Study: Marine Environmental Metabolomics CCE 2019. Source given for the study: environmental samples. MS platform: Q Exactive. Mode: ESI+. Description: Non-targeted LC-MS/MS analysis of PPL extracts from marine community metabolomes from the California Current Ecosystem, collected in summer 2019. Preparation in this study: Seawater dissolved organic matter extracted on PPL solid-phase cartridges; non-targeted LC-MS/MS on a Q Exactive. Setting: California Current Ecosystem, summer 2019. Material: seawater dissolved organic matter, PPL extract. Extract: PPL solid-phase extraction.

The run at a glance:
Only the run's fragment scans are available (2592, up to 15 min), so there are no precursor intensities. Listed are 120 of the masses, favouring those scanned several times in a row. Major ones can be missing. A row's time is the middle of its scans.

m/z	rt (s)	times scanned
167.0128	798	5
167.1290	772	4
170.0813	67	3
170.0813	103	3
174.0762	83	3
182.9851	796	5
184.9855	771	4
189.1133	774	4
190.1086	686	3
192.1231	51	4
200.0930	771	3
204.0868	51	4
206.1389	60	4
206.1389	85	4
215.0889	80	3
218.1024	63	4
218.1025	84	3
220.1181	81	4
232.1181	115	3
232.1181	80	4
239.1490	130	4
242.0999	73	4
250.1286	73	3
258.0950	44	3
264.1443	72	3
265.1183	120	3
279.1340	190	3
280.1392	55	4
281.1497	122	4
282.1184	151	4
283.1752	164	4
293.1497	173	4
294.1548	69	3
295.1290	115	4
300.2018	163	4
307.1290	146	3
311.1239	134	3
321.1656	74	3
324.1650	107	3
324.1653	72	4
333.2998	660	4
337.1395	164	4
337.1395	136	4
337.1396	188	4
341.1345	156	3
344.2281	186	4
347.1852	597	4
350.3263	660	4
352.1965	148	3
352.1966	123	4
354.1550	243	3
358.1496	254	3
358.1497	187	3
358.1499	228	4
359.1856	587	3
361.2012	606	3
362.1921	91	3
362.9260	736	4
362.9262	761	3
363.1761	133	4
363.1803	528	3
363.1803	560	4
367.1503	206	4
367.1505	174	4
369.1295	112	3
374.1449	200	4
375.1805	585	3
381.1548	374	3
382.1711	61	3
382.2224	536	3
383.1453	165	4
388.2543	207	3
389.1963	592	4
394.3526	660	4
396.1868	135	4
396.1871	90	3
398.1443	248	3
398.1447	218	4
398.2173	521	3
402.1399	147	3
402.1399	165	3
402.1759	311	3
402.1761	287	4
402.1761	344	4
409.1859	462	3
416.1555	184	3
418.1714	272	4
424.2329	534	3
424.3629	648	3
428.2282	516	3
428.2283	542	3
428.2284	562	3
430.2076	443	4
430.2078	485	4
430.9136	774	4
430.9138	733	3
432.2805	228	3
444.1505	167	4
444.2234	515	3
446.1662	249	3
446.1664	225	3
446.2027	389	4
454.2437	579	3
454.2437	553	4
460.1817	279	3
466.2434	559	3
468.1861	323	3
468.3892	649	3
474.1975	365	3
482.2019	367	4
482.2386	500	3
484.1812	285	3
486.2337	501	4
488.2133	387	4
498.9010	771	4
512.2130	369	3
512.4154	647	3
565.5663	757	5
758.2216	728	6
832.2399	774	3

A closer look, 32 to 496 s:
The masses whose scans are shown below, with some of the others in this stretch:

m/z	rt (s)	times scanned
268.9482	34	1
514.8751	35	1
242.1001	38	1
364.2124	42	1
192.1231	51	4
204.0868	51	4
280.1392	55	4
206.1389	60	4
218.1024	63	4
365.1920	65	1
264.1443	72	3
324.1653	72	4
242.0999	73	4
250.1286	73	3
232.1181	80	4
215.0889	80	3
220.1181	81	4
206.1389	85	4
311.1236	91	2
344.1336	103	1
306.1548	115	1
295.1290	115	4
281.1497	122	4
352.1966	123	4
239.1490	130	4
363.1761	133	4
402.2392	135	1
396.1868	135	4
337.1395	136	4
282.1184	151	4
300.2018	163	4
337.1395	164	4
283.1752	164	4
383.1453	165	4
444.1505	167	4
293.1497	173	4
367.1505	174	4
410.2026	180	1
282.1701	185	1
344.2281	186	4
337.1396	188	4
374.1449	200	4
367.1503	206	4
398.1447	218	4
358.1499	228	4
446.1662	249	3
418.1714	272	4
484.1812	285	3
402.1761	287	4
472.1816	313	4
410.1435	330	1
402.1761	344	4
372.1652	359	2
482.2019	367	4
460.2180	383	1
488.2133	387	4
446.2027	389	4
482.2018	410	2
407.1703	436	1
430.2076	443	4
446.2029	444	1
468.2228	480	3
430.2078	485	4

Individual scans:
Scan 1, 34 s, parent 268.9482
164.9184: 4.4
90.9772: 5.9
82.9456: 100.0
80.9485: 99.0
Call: Reads as inorganic or metal-containing ion. Confidence 0.80.

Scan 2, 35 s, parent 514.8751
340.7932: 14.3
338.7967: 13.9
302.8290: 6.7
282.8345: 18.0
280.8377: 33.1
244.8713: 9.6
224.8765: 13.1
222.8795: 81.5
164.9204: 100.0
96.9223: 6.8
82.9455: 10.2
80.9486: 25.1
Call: Reads as inorganic or metal-containing ion. Confidence 0.65.

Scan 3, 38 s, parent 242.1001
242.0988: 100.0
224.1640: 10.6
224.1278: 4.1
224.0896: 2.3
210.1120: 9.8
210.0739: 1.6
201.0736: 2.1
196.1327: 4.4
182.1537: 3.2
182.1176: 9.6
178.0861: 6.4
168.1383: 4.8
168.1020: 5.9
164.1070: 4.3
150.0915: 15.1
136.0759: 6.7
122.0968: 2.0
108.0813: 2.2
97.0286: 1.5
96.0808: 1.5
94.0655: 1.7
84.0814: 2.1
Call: Neutral losses: H2O to 224.0896, CH4O to 210.0739. Fragments with one fitting formula: 96.0808 C6H10N+, 84.0814 C5H10N+.

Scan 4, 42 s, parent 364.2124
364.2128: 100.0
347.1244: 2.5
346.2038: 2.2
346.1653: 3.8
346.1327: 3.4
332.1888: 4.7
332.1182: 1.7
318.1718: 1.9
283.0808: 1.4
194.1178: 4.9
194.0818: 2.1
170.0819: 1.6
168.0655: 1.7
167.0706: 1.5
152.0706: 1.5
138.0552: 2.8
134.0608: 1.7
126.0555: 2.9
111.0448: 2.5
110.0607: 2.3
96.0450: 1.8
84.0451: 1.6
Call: Ion formula probably C20H30NO5+. Confidence 0.81.
Annotated peaks: 364.2128 precursor | 346.2038 C20H28NO4+ loss of H2O | 318.1718 C18H24NO4+ loss of C2H6O | 194.1178 C11H16NO2+ | 194.0818 C10H12NO3+ | 170.0819 C8H12NO3+ | 168.0655 C8H10NO3+ | 167.0706 C9H11O3+ | 152.0706 C8H10NO2+ | 138.0552 C7H8NO2+ | 134.0608 C8H8NO+ | 126.0555 C6H8NO2+ | 111.0448 C6H7O2+ | 110.0607 C6H8NO+ | 96.0450 C5H6NO+ | 84.0451 C4H6NO+

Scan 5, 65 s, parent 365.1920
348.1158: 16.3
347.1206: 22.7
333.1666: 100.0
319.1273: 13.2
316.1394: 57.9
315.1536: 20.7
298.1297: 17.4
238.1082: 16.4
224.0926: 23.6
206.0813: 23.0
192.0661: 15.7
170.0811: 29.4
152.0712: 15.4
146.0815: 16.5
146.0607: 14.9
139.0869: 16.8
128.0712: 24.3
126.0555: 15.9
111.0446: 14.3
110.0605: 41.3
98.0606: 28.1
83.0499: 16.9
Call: Ion formula probably C15H29N2O8+. Confidence 0.64.
Annotated peaks: 333.1666 C14H25N2O7+ loss of CH4O | 319.1273 C13H21NO8+• | 316.1394 C14H22NO7+ | 298.1297 C14H20NO6+ | 238.1082 C12H16NO4+ | 192.0661 C10H10NO3+ | 170.0811 C8H12NO3+ | 152.0712 C8H10NO2+ | 146.0815 C6H12NO3+ | 146.0607 C9H8NO+ | 139.0869 C7H11N2O+ | 128.0712 C6H10NO2+ | 126.0555 C6H8NO2+ | 111.0446 C6H7O2+ | 110.0605 C6H8NO+ | 98.0606 C5H8NO+ | 83.0499 C5H7O+

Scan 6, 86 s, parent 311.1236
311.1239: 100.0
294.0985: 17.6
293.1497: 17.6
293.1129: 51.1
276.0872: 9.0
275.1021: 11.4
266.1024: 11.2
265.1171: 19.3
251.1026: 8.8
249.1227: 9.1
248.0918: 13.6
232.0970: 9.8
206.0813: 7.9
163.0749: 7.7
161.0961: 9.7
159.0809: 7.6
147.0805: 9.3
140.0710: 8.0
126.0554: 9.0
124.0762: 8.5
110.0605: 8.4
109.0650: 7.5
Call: Likely formula C14H18N2O6 ([M+H]+, ion C14H19N2O6+). Confidence 0.71.
Annotated peaks: 311.1239 precursor | 294.0985 C14H16NO6+ loss of NH3 | 276.0872 C14H14NO5+ loss of H2O + NH3 | 266.1024 C13H16NO5+ loss of CH3NO | 251.1026 C12H15N2O4+ loss of C2H4O2 | 248.0918 C13H14NO4+ loss of CH5NO2 | 232.0970 C13H14NO3+ loss of CH5NO3 | 206.0813 C11H12NO3+ | 161.0961 C11H13O+ | 159.0809 C11H11O+ | 147.0805 C10H11O+ | 140.0710 C7H10NO2+ | 126.0554 C6H8NO2+ | 124.0762 C7H10NO+ | 110.0605 C6H8NO+ | 109.0650 C7H9O+

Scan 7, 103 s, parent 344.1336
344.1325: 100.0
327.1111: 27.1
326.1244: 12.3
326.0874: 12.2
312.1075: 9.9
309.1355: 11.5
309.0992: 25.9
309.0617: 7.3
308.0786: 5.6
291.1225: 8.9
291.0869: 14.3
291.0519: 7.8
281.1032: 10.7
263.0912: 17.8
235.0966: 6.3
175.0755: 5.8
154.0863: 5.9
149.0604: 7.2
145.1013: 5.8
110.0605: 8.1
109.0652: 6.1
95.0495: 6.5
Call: Neutral losses: H2O to 326.1244, CH4O to 312.1075. Fragments with one fitting formula: 145.1013 C11H13+, 110.0605 C6H8NO+, 109.0652 C7H9O+, 95.0495 C6H7O+.

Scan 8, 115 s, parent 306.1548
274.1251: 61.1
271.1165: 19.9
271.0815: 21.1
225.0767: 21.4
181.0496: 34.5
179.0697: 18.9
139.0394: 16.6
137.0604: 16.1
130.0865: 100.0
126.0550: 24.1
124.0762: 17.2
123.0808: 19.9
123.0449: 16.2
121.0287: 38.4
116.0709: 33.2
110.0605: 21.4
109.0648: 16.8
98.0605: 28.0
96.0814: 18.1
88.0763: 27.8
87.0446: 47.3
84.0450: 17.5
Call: Ion formula probably C13H24NO7+. Possibly formed in the source. Confidence 0.79.
Annotated peaks: 225.0767 C11H13O5+ | 139.0394 C7H7O3+ | 137.0604 C8H9O2+ | 130.0865 C6H12NO2+ | 126.0550 C6H8NO2+ | 124.0762 C7H10NO+ | 123.0808 C8H11O+ | 123.0449 C7H7O2+ | 121.0287 C7H5O2+ | 116.0709 C5H10NO2+ | 110.0605 C6H8NO+ | 109.0648 C7H9O+ | 98.0605 C5H8NO+ | 96.0814 C6H10N+ | 88.0763 C4H10NO+ | 87.0446 C4H7O2+ | 84.0450 C4H6NO+

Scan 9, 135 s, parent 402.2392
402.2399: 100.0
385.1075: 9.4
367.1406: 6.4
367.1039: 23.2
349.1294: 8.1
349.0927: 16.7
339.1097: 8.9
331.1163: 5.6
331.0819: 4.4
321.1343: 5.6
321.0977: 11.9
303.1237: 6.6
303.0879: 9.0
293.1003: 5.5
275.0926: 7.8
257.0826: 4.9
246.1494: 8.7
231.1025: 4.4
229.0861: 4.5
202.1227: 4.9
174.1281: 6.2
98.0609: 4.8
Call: Fragments with one fitting formula: 174.1281 C12H16N+, 98.0609 C5H8NO+.

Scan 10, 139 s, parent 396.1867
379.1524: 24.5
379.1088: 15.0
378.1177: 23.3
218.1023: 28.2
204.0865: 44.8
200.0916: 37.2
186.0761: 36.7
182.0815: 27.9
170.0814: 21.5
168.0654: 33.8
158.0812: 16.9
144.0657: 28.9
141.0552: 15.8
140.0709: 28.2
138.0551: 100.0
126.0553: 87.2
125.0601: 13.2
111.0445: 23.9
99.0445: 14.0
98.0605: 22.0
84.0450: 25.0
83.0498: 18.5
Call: [M+H]+ of C16H29NO10; a weak lead is COC1OC(C)C(OC2OC(CO)C(O)C(OC)C2NC(C)=O)C(O)C1O or something close to it. Confidence 0.50. Class: Organooxygen compounds.
Annotated peaks: 218.1023 C9H16NO5+ | 204.0865 C8H14NO5+ | 200.0916 C9H14NO4+ | 186.0761 C8H12NO4+ | 182.0815 C9H12NO3+ | 170.0814 C8H12NO3+ | 168.0654 C8H10NO3+ | 158.0812 C7H12NO3+ | 144.0657 C6H10NO3+ | 141.0552 C7H9O3+ | 140.0709 C7H10NO2+ | 138.0551 C7H8NO2+ | 126.0553 C6H8NO2+ | 125.0601 C7H9O2+ | 111.0445 C6H7O2+ | 99.0445 C5H7O2+ | 98.0605 C5H8NO+ | 84.0450 C4H6NO+ | 83.0498 C5H7O+

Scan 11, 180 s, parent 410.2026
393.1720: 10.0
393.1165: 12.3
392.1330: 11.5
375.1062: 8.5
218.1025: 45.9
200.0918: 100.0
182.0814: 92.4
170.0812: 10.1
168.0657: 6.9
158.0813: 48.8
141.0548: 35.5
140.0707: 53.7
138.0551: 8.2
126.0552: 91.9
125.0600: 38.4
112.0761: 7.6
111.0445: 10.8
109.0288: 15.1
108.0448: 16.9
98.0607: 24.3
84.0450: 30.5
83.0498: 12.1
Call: Candidate ion formulas, none certain: C17H32NO10+, score 0.77. If C17H32NO10+: fragment formulas: 218.1025 C9H16NO5+, 200.0918 C9H14NO4+, 182.0814 C9H12NO3+, 170.0812 C8H12NO3+, 168.0657 C8H10NO3+, 158.0813 C7H12NO3+, 141.0548 C7H9O3+, 125.0600 C7H9O2+, 111.0445 C6H7O2+, 109.0288 C6H5O2+, 83.0498 C5H7O+.

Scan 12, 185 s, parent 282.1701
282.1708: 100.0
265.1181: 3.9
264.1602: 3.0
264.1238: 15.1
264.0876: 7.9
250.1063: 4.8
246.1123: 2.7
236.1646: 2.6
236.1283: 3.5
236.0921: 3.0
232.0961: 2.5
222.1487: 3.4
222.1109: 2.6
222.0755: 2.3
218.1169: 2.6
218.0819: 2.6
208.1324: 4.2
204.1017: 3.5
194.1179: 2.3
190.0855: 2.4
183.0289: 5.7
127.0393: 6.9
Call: Ion formula probably C15H24NO4+.

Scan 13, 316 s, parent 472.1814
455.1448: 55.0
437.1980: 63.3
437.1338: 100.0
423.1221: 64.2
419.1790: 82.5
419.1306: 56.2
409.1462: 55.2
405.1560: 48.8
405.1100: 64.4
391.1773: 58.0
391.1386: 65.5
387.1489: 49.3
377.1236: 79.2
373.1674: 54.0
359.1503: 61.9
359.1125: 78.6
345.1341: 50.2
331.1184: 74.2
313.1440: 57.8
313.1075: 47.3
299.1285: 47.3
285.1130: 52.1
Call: Composition C21H30NO11+; not identified further. Confidence 1.00.
Annotated peaks: 419.1790 C18H29NO10+• | 377.1236 C19H21O8+ | 359.1503 C20H23O6+ | 359.1125 C19H19O7+ | 345.1341 C19H21O6+ | 331.1184 C18H19O6+ | 313.1440 C19H21O4+ | 313.1075 C18H17O5+ | 299.1285 C18H19O4+

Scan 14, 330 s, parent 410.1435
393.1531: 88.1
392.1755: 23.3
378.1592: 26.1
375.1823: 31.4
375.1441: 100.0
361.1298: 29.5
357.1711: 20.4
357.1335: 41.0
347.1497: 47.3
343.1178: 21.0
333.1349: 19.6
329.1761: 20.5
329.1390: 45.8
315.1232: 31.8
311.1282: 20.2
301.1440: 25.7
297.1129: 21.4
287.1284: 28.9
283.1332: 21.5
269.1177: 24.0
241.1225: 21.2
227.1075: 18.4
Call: Not annotated.

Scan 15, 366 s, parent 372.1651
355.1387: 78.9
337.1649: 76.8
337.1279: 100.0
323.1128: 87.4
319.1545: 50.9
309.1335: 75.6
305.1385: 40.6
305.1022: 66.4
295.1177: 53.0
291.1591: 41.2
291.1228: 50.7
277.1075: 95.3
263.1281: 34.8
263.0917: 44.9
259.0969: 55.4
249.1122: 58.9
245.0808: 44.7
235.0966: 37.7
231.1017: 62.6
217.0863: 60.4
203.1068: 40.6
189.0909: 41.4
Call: Likely formula C17H22O8 ([M+NH4]+, ion C17H26NO8+). Confidence 0.98.
Annotated peaks: 355.1387 C17H23O8+ loss of NH3 | 323.1128 C16H19O7+ | 309.1335 C16H21O6+ loss of CH5NO2 | 305.1022 C16H17O6+ | 295.1177 C15H19O6+ loss of C2H7NO2 | 291.1228 C16H19O5+ | 277.1075 C15H17O5+ | 263.1281 C15H19O4+ | 263.0917 C14H15O5+ | 259.0969 C15H15O4+ | 249.1122 C14H17O4+ | 245.0808 C14H13O4+ | 235.0966 C13H15O4+ | 231.1017 C14H15O3+ | 203.1068 C13H15O2+ | 189.0909 C12H13O2+

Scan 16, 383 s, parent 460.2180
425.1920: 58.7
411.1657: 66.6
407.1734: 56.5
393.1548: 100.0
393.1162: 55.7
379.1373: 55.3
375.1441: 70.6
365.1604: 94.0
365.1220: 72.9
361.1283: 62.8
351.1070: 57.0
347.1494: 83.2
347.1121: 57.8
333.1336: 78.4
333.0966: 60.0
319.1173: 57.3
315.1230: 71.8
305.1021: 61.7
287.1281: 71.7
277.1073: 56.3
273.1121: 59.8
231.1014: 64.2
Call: Likely formula C21H30O10 ([M+NH4]+, ion C21H34NO10+).

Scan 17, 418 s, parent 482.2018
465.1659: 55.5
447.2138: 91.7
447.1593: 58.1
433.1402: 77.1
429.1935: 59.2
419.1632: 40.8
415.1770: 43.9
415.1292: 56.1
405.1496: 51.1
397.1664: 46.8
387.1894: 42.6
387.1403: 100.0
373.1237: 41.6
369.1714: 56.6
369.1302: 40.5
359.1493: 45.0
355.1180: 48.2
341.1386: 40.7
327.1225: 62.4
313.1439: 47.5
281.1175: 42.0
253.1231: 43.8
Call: Composition C23H32NO10+; not identified further.

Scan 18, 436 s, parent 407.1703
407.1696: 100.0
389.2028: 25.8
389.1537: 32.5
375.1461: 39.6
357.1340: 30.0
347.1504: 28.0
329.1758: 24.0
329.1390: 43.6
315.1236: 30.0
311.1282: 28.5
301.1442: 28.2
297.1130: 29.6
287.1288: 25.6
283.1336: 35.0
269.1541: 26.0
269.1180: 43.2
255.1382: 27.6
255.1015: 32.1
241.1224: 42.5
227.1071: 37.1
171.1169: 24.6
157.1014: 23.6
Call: Likely formula C21H26O8 ([M+H]+, ion C21H27O8+). Confidence 0.87.
Annotated peaks: 407.1696 precursor | 375.1461 C20H23O7+ loss of CH4O | 357.1340 C20H21O6+ | 347.1504 C19H23O6+ loss of C2H4O2 | 329.1758 C20H25O4+ loss of CH2O4 | 329.1390 C19H21O5+ loss of C2H6O3 | 315.1236 C18H19O5+ loss of C3H8O3 | 311.1282 C19H19O4+ | 301.1442 C18H21O4+ | 297.1130 C18H17O4+ | 287.1288 C17H19O4+ | 283.1336 C18H19O3+ | 269.1541 C18H21O2+ | 269.1180 C17H17O3+ | 255.1382 C17H19O2+ | 255.1015 C16H15O3+ | 241.1224 C16H17O2+ | 227.1071 C15H15O2+ | 171.1169 C13H15+ | 157.1014 C12H13+

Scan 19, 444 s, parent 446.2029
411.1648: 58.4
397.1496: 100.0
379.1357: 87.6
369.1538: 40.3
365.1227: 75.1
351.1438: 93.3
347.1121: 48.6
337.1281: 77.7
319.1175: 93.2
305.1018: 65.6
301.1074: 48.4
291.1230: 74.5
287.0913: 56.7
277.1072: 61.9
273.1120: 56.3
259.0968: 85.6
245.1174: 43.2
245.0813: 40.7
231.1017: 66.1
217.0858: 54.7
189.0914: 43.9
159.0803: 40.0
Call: Reads as metal adduct ion. Confidence 0.63.

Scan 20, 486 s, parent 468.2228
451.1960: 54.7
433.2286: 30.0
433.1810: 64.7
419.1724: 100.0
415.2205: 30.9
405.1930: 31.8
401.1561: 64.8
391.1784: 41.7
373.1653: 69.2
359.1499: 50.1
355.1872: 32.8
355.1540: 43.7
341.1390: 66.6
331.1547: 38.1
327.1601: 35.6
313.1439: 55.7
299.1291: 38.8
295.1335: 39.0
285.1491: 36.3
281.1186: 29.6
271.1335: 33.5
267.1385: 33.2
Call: Composition C23H34NO9+; not identified further. Confidence 1.00.
Annotated peaks: 419.1724 C22H27O8+ | 415.2205 C20H33NO8+• | 405.1930 C22H29O7+ loss of CH5NO2 | 373.1653 C21H25O6+ | 359.1499 C20H23O6+ | 355.1540 C21H23O5+ | 341.1390 C20H21O5+ | 331.1547 C19H23O5+ | 327.1601 C20H23O4+ | 285.1491 C18H21O3+ | 271.1335 C17H19O3+

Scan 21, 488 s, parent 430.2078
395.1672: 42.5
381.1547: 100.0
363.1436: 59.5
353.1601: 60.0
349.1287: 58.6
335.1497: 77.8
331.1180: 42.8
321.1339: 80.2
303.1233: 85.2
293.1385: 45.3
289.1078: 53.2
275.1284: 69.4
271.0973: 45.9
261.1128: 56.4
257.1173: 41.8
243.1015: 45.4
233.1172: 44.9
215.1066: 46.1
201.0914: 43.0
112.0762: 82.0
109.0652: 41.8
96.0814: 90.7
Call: Composition C20H32NO9+; not identified further. Confidence 1.00.
Annotated peaks: 381.1547 C19H25O8+ | 353.1601 C18H25O7+ loss of C2H7NO2 | 349.1287 C18H21O7+ | 335.1497 C18H23O6+ | 331.1180 C18H19O6+ | 321.1339 C17H21O6+ | 303.1233 C17H19O5+ | 293.1385 C16H21O5+ | 233.1172 C14H17O3+ | 215.1066 C14H15O2+ | 201.0914 C13H13O2+ | 109.0652 C7H9O+

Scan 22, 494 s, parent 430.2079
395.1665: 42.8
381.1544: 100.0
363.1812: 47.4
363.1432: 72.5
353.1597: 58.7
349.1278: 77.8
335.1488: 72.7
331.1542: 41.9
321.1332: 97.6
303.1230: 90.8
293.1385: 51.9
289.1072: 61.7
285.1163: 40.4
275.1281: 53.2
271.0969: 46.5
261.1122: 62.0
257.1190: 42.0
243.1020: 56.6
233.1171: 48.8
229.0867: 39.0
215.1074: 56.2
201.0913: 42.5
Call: Likely formula C20H28O9 ([M+NH4]+, ion C20H32NO9+). Confidence 0.96.
Annotated peaks: 381.1544 C19H25O8+ | 353.1597 C18H25O7+ loss of C2H7NO2 | 331.1542 C19H23O5+ | 321.1332 C17H21O6+ | 303.1230 C17H19O5+ | 293.1385 C16H21O5+ | 233.1171 C14H17O3+ | 229.0867 C14H13O3+ | 215.1074 C14H15O2+ | 201.0913 C13H13O2+

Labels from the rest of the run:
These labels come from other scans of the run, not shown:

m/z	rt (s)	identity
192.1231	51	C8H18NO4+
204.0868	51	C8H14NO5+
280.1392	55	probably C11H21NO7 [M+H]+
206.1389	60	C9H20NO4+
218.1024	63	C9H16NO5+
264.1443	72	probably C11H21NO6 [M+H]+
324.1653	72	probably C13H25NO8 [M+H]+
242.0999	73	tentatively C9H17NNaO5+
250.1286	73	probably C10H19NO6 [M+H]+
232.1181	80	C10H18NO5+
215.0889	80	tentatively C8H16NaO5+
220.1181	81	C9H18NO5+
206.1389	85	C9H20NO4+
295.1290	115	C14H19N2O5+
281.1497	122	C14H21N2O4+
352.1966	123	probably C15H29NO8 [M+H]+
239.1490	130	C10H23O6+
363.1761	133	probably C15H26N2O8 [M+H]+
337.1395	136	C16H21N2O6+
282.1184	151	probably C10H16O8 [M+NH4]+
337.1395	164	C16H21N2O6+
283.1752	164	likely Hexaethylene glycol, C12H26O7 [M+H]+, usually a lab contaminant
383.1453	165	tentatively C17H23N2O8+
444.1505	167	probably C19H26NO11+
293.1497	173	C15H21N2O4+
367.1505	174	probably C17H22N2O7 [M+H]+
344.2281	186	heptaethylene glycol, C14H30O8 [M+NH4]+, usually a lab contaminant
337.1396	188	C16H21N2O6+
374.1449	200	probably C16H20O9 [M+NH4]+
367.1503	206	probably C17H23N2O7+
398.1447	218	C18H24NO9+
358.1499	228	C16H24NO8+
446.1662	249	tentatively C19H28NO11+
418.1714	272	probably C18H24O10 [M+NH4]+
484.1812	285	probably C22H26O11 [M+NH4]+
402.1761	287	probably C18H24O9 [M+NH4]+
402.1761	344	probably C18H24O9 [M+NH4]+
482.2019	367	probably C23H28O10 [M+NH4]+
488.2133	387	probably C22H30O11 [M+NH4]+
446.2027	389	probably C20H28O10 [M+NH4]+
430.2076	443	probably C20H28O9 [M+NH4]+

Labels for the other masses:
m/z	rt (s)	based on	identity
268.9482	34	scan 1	probably an inorganic or metal-containing ion
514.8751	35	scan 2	probably an inorganic or metal-containing ion
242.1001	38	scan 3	unassigned
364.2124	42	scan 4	tentatively C20H30NO5+
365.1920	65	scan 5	tentatively C15H29N2O8+
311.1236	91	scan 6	probably C14H18N2O6 [M+H]+
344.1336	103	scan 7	unassigned
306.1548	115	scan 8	tentatively C13H24NO7+
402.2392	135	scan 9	unassigned
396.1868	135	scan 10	tentatively COC1OC(C)C(OC2OC(CO)C(O)C(OC)C2NC(C)=O)C(O)C1O or an isomer, C16H29NO10 [M+H]+
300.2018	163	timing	probably [M+NH4]+ of the molecule that gives 283.1752 (likely Hexaethylene glycol), usually a lab contaminant
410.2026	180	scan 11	unassigned
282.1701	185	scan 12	tentatively C15H24NO4+
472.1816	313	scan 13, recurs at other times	C21H30NO11+ (perhaps background, or a peak's tail)
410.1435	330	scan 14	unassigned
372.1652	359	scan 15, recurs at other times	probably C17H22O8 [M+NH4]+ (perhaps background, or a peak's tail)
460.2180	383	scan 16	probably C21H30O10 [M+NH4]+
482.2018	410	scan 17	probably C23H32NO10+
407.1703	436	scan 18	probably C21H26O8 [M+H]+
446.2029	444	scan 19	probably a metal adduct ion
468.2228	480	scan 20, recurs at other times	C23H34NO9+ (perhaps background, or a peak's tail)
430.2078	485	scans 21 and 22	probably C20H28O9 [M+NH4]+

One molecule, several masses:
- At 164 s, 2 masses probably come from one molecule, likely Hexaethylene glycol (C12H26O7), usually a lab contaminant: 283.1752 [M+H]+ and 300.2018 [M+NH4]+.